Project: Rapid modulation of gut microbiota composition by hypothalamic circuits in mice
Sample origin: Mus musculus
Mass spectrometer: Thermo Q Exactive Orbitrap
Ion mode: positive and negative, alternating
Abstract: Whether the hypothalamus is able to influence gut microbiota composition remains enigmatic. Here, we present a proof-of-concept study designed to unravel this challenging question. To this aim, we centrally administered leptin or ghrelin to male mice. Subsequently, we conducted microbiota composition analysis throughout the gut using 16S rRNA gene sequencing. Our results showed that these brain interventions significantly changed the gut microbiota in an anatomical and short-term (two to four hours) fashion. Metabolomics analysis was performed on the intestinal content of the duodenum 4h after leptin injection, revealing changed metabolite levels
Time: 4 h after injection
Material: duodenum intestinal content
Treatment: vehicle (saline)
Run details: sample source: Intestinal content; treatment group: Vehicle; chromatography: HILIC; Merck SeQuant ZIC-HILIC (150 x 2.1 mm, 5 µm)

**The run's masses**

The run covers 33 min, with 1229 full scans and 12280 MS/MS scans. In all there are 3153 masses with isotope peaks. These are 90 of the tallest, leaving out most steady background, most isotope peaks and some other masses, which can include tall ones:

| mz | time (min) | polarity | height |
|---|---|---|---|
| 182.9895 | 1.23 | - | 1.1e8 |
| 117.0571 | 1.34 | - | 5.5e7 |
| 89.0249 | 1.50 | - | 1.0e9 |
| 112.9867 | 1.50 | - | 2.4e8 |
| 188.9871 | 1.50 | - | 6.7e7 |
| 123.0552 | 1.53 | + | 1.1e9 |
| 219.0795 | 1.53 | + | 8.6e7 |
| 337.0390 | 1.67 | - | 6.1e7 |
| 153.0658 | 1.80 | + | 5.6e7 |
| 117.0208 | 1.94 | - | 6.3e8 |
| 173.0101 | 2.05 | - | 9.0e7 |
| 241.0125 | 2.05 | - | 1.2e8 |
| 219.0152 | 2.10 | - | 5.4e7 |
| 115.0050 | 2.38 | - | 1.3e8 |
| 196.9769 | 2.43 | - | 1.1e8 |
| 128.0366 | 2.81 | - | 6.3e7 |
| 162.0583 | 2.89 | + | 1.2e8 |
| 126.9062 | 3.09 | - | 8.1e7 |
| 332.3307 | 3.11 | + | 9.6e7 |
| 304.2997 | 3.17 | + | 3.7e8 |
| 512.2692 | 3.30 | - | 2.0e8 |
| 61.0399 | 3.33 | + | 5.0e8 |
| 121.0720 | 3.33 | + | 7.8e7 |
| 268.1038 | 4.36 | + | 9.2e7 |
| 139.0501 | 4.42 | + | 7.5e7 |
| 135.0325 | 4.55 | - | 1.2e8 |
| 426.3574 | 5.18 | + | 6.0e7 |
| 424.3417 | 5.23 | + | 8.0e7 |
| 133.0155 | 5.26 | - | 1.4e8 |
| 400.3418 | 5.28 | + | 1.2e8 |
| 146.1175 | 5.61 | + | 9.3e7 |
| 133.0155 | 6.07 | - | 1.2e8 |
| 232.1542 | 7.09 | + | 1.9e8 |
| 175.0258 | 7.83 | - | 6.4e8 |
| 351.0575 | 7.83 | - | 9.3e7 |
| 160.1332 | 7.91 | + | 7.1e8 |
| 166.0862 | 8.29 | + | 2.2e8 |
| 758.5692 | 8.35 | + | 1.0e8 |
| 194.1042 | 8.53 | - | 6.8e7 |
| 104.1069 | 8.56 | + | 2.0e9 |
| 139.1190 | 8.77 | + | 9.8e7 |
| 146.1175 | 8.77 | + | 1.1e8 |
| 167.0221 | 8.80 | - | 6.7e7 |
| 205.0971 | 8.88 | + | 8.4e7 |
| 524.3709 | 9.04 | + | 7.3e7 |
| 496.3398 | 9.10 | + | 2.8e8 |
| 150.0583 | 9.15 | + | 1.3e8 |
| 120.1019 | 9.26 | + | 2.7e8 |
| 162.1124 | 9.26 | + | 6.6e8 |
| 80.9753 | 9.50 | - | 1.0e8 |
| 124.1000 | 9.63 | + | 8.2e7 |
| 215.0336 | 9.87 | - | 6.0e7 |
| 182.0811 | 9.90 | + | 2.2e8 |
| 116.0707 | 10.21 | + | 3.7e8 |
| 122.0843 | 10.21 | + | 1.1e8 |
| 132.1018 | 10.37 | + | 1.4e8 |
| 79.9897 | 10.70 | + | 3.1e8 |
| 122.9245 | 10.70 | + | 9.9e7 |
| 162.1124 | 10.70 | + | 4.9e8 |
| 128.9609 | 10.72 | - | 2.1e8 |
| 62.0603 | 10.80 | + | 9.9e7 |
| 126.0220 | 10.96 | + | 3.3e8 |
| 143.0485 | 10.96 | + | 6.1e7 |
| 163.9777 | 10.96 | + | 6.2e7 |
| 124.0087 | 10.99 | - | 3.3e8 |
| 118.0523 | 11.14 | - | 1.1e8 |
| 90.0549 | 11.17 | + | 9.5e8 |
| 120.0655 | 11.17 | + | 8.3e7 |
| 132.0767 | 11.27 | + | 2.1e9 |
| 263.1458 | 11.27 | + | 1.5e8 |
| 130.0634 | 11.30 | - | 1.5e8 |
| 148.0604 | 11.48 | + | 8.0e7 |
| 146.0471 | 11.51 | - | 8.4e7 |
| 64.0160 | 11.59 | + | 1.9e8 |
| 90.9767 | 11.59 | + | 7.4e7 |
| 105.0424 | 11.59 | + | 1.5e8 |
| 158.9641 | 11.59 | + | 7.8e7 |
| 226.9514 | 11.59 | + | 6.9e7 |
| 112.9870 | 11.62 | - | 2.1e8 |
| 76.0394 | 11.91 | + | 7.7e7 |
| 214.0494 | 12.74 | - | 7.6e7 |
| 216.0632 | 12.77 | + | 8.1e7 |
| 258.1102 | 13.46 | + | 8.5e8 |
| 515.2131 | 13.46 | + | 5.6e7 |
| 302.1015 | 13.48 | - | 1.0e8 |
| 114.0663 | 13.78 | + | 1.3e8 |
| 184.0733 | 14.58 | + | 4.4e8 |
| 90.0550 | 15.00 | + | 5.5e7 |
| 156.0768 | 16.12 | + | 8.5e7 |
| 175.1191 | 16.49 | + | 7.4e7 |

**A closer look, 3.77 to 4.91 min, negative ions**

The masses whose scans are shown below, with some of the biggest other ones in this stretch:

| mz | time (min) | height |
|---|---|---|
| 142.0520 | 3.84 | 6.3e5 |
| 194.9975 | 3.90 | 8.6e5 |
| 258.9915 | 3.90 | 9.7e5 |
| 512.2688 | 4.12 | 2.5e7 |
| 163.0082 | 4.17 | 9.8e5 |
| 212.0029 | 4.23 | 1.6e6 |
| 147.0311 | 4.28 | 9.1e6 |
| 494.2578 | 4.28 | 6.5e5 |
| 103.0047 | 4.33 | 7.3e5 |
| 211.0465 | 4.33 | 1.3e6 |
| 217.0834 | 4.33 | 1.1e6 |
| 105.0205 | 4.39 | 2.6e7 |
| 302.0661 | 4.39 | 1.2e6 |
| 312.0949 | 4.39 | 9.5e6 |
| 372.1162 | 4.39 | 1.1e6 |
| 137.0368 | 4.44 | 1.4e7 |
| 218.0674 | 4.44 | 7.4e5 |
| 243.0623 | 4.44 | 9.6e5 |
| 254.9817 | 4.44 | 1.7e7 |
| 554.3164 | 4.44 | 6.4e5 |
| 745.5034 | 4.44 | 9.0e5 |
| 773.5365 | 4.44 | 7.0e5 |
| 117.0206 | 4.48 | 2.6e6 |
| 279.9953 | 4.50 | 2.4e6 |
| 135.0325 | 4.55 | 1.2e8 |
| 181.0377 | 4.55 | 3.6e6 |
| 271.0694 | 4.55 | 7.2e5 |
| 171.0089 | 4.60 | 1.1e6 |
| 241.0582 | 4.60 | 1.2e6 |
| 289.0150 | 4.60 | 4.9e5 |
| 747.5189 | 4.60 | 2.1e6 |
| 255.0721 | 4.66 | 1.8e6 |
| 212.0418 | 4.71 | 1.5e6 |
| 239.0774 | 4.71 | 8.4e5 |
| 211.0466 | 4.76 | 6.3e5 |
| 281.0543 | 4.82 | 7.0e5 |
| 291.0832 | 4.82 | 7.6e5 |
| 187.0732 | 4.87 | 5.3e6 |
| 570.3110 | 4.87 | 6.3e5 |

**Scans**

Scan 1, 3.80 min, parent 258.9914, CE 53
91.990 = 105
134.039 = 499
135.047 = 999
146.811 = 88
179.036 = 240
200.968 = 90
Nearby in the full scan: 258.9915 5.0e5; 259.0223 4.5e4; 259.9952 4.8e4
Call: The ion is C9H7O7S-. This scan alone may not settle the call. Some main peaks are unassigned, so the spectrum may be mixed.

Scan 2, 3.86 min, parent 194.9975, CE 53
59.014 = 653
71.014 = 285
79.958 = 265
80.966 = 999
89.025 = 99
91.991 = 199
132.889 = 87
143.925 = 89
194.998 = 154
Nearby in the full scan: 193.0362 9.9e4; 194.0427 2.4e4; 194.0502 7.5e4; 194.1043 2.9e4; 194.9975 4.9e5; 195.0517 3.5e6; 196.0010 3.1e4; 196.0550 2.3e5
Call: Likely formula C5H8O6S ([M-H]-, ion C5H7O6S-). The spectrum may be mixed.
Peak assignments:
m/z 59.014 C2H3O2-
m/z 71.014 C3H3O2-
m/z 80.966 HO3S-
m/z 89.025 C3H5O3-
m/z 194.998 C5H7O6S- precursor

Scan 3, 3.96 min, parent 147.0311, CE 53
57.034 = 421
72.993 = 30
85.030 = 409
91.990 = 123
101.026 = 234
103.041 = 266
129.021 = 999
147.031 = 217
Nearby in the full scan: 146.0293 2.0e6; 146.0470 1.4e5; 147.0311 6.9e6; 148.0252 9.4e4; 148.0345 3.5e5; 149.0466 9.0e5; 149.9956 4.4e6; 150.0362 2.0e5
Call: Mass differences fit H2O to 129.021, CO2 to 103.041, CH2O2 to 101.026. Fragments with one fitting formula: 85.030 C4H5O2-, 57.034 C3H5O-.

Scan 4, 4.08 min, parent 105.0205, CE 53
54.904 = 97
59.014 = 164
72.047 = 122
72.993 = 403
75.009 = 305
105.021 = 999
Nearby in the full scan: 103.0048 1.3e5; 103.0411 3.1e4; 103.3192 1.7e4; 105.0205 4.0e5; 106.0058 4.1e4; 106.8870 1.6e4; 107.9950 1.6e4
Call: Mass differences fit CH2O to 75.009, CH4O to 72.993, CH2O2 to 59.014. Fragments with one fitting formula: 75.009 C2H3O3-, 72.993 C2HO3-, 59.014 C2H3O2-.

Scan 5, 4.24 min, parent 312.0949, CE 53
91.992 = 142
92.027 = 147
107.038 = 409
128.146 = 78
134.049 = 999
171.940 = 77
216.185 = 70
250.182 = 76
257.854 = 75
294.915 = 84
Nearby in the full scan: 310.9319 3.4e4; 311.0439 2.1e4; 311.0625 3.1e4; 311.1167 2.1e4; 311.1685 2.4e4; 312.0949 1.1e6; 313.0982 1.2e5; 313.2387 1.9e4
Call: [M+HCOO]- of C10H13N5O4; a weak lead is Adenosine, Nc1ncnc2c1ncn2C1OC(CO)C(O)C1O or something close to it. This scan alone may not settle the call.
Peak assignments:
m/z 92.027 C6H4O-•
m/z 107.038 C6H5NO-•
m/z 134.049 C7H6N2O-•
Chance of each structure for C10H13N5O4 [M+HCOO]-:
Adenosine, Nc1ncnc2c1ncn2C1OC(CO)C(O)C1O, p=0.44
5-[(6-aminopurin-9-yl)methyl]oxolane-2,3,4-triol, Nc1ncnc2c1ncn2CC1OC(O)C(O)C1O, p=0.03
none of these, p=0.53

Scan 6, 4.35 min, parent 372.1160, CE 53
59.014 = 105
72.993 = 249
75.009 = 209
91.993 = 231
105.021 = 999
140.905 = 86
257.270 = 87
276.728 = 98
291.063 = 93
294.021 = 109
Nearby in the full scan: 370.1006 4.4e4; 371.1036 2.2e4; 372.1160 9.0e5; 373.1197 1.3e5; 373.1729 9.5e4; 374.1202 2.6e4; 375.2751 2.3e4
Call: The ion is C13H18N5O8-. Another ion of the same compound would help confirm this.
Peak assignments:
m/z 59.014 C2H3O2-
m/z 72.993 C2HO3-
m/z 75.009 C2H3O3-
m/z 105.021 C4HN4-

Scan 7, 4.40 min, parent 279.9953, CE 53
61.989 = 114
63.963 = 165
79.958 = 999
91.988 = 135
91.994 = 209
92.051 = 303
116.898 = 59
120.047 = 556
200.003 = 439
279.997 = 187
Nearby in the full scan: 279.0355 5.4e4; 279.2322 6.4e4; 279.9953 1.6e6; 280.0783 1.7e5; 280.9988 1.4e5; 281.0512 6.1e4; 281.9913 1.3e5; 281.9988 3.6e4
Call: Ion formula probably C8H10NO6S2-.
Peak assignments:
m/z 92.051 C6H6N-
m/z 200.003 C7H6NO4S-
m/z 279.997 C8H10NO6S2- precursor

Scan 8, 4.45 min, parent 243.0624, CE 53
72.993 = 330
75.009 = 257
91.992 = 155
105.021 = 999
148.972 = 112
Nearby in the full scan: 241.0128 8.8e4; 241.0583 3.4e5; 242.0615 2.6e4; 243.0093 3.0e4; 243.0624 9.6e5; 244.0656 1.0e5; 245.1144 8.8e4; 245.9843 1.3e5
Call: Likely formula C9H12N2O6 ([M-H]-, ion C9H11N2O6-).

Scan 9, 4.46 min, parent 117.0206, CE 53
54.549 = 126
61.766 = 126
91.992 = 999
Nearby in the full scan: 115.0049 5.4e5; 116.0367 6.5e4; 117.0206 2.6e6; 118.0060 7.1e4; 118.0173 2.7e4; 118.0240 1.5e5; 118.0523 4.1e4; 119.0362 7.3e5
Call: Ion formula probably C5HN4-. Another ion of the same compound would help confirm this. Some main peaks are unassigned, so the spectrum may be mixed.

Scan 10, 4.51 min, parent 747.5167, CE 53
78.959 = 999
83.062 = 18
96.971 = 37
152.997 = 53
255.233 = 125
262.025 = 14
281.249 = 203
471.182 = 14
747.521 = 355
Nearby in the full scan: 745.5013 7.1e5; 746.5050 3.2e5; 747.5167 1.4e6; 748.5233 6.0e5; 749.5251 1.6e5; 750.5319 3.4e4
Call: Lipid: PG 16:0_18:1 (C40H77O10P, [M-H]-).
Peak assignments:
m/z 78.959 O3P-
m/z 255.233 C16H31O2-
m/z 281.249 C18H33O2-
m/z 747.521 C40H76O10P- precursor

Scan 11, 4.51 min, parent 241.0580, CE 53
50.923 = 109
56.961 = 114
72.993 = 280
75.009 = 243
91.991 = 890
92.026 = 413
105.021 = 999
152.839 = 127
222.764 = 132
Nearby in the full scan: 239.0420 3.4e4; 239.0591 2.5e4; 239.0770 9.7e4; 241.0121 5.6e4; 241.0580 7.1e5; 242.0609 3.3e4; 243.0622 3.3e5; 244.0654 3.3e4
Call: Ion formula probably C8H9N4O5-. Another ion of the same compound would help confirm this.
Peak assignments:
m/z 72.993 C2HO3-
m/z 75.009 C2H3O3-
m/z 92.026 C4H2N3-
m/z 105.021 C4HN4-

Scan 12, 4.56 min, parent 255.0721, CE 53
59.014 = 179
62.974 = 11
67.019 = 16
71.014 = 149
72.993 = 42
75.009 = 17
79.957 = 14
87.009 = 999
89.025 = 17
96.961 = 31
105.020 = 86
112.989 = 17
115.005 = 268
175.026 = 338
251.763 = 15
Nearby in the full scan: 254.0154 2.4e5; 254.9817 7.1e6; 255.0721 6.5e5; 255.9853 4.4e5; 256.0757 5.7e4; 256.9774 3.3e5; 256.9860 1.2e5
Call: Ion formula probably C8H15O9-. The spectrum may be mixed.
Peak assignments:
m/z 59.014 C2H3O2-
m/z 71.014 C3H3O2-
m/z 72.993 C2HO3-
m/z 87.009 C3H3O3-

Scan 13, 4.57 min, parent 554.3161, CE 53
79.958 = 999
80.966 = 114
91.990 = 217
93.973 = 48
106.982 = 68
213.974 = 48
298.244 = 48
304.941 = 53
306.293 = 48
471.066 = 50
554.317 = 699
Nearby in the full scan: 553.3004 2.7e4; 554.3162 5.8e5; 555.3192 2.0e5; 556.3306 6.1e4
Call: Likely formula C29H49NO7S ([M-H]-, ion C29H48NO7S-). This scan alone may not settle the call.
Peak assignments:
m/z 80.966 HO3S-
m/z 554.317 C29H48NO7S- precursor

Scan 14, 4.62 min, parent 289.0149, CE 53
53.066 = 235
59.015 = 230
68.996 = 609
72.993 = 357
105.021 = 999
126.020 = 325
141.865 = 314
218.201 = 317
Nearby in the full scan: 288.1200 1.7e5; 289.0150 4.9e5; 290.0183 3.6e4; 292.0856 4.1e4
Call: Ion formula probably C6H7F6O6-. Another ion of the same compound would help confirm this.

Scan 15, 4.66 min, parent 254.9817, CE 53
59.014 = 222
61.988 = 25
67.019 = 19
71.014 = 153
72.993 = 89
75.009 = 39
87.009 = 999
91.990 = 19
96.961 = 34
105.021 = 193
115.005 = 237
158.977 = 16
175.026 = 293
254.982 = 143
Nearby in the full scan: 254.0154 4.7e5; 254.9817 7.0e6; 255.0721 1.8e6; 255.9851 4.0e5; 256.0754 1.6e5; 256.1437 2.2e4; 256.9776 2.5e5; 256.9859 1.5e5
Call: Likely formula C6H8O9S ([M-H]-, ion C6H7O9S-).
Peak assignments:
m/z 59.014 C2H3O2-
m/z 71.014 C3H3O2-
m/z 72.993 C2HO3-
m/z 87.009 C3H3O3-
m/z 175.026 C6H7O6-
m/z 254.982 C6H7O9S- precursor
Chance of each structure for C6H8O9S [M-H]-:
ascorbic acid 2-sulfate, O=C1OC(C(O)CO)C(O)=C1OS(=O)(=O)O, p=0.43
Ascorbic acid 3-sulfate, O=C1OC(C(O)CO)C(OS(=O)(=O)O)=C1O, p=0.20
none of these, p=0.37

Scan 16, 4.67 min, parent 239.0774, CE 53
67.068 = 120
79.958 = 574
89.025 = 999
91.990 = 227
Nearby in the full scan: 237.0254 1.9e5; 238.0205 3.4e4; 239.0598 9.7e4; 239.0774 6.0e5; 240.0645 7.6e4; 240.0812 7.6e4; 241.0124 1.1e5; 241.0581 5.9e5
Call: Ion formula probably C8H15O8-. This scan alone may not settle the call.
Peak assignments:
m/z 89.025 C3H5O3-

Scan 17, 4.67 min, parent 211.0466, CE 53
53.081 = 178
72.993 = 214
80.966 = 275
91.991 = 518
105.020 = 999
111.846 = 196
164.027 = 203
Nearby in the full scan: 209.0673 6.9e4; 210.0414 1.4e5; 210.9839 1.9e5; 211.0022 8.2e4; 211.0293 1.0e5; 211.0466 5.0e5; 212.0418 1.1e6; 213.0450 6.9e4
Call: Possibly a dimer of the ion at 105.020. Fragments with one fitting formula: 72.993 C2HO3-. Tentative formulas, best first: C7H7N4O4- 0.34.

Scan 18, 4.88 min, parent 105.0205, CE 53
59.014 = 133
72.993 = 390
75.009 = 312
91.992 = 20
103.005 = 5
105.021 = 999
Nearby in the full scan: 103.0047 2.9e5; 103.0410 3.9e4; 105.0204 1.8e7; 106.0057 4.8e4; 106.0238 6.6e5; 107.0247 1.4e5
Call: Mass differences fit CH2O to 75.009, CH4O to 72.993. Fragments with one fitting formula: 75.009 C2H3O3-, 72.993 C2HO3-, 59.014 C2H3O2-.

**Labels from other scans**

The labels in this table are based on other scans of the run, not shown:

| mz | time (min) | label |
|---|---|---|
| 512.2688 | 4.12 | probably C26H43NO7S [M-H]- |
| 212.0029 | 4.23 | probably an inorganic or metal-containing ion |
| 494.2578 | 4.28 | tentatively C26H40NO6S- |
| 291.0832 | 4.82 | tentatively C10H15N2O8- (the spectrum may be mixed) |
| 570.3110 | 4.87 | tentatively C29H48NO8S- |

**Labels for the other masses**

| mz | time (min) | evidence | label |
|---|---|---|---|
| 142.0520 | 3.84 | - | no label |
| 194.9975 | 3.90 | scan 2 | probably C5H8O6S [M-H]- (the spectrum may be mixed) |
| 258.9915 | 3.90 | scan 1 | probably C9H7O7S- (the spectrum may be mixed) |
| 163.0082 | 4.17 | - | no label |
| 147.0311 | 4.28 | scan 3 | no label |
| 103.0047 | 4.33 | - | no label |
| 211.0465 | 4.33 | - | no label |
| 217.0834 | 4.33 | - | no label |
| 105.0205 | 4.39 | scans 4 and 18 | no label |
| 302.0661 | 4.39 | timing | probably [M+Cl]- of the molecule that gives 312.0949 (tentatively Adenosine or an isomer) |
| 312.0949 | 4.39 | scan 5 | tentatively Adenosine or an isomer, C10H13N5O4 [M+HCOO]- |
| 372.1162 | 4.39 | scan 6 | probably C13H18N5O8- |
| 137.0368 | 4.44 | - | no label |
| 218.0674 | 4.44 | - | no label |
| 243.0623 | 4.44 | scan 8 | probably C9H12N2O6 [M-H]- |
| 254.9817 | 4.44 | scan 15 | probably C6H8O9S [M-H]- |
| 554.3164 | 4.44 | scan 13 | probably C29H49NO7S [M-H]- |
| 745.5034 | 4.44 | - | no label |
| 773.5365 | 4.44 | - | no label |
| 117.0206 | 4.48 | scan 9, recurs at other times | tentatively C5HN4- (the spectrum may be mixed) (perhaps background, or a peak's tail) |
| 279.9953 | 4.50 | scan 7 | tentatively C8H10NO6S2- |
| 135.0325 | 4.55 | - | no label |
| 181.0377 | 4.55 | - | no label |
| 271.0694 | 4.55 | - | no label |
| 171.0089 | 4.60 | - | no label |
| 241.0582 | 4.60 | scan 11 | tentatively C8H9N4O5- |
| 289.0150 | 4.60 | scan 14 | tentatively C6H7F6O6- |
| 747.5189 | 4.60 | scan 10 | PG 16:0_18:1 or its isomer BMP, C40H77O10P [M-H]- |
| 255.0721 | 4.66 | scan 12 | tentatively C8H15O9- (the spectrum may be mixed) |
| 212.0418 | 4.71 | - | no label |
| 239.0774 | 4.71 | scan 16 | tentatively C8H15O8- |
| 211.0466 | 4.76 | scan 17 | no label |
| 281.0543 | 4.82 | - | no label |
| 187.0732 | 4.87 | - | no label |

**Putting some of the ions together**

- At 4.39 min, 2 masses probably come from one molecule, tentatively Adenosine or an isomer (C10H13N5O4): 312.0949 [M+HCOO]- and 302.0661 [M+Cl]-.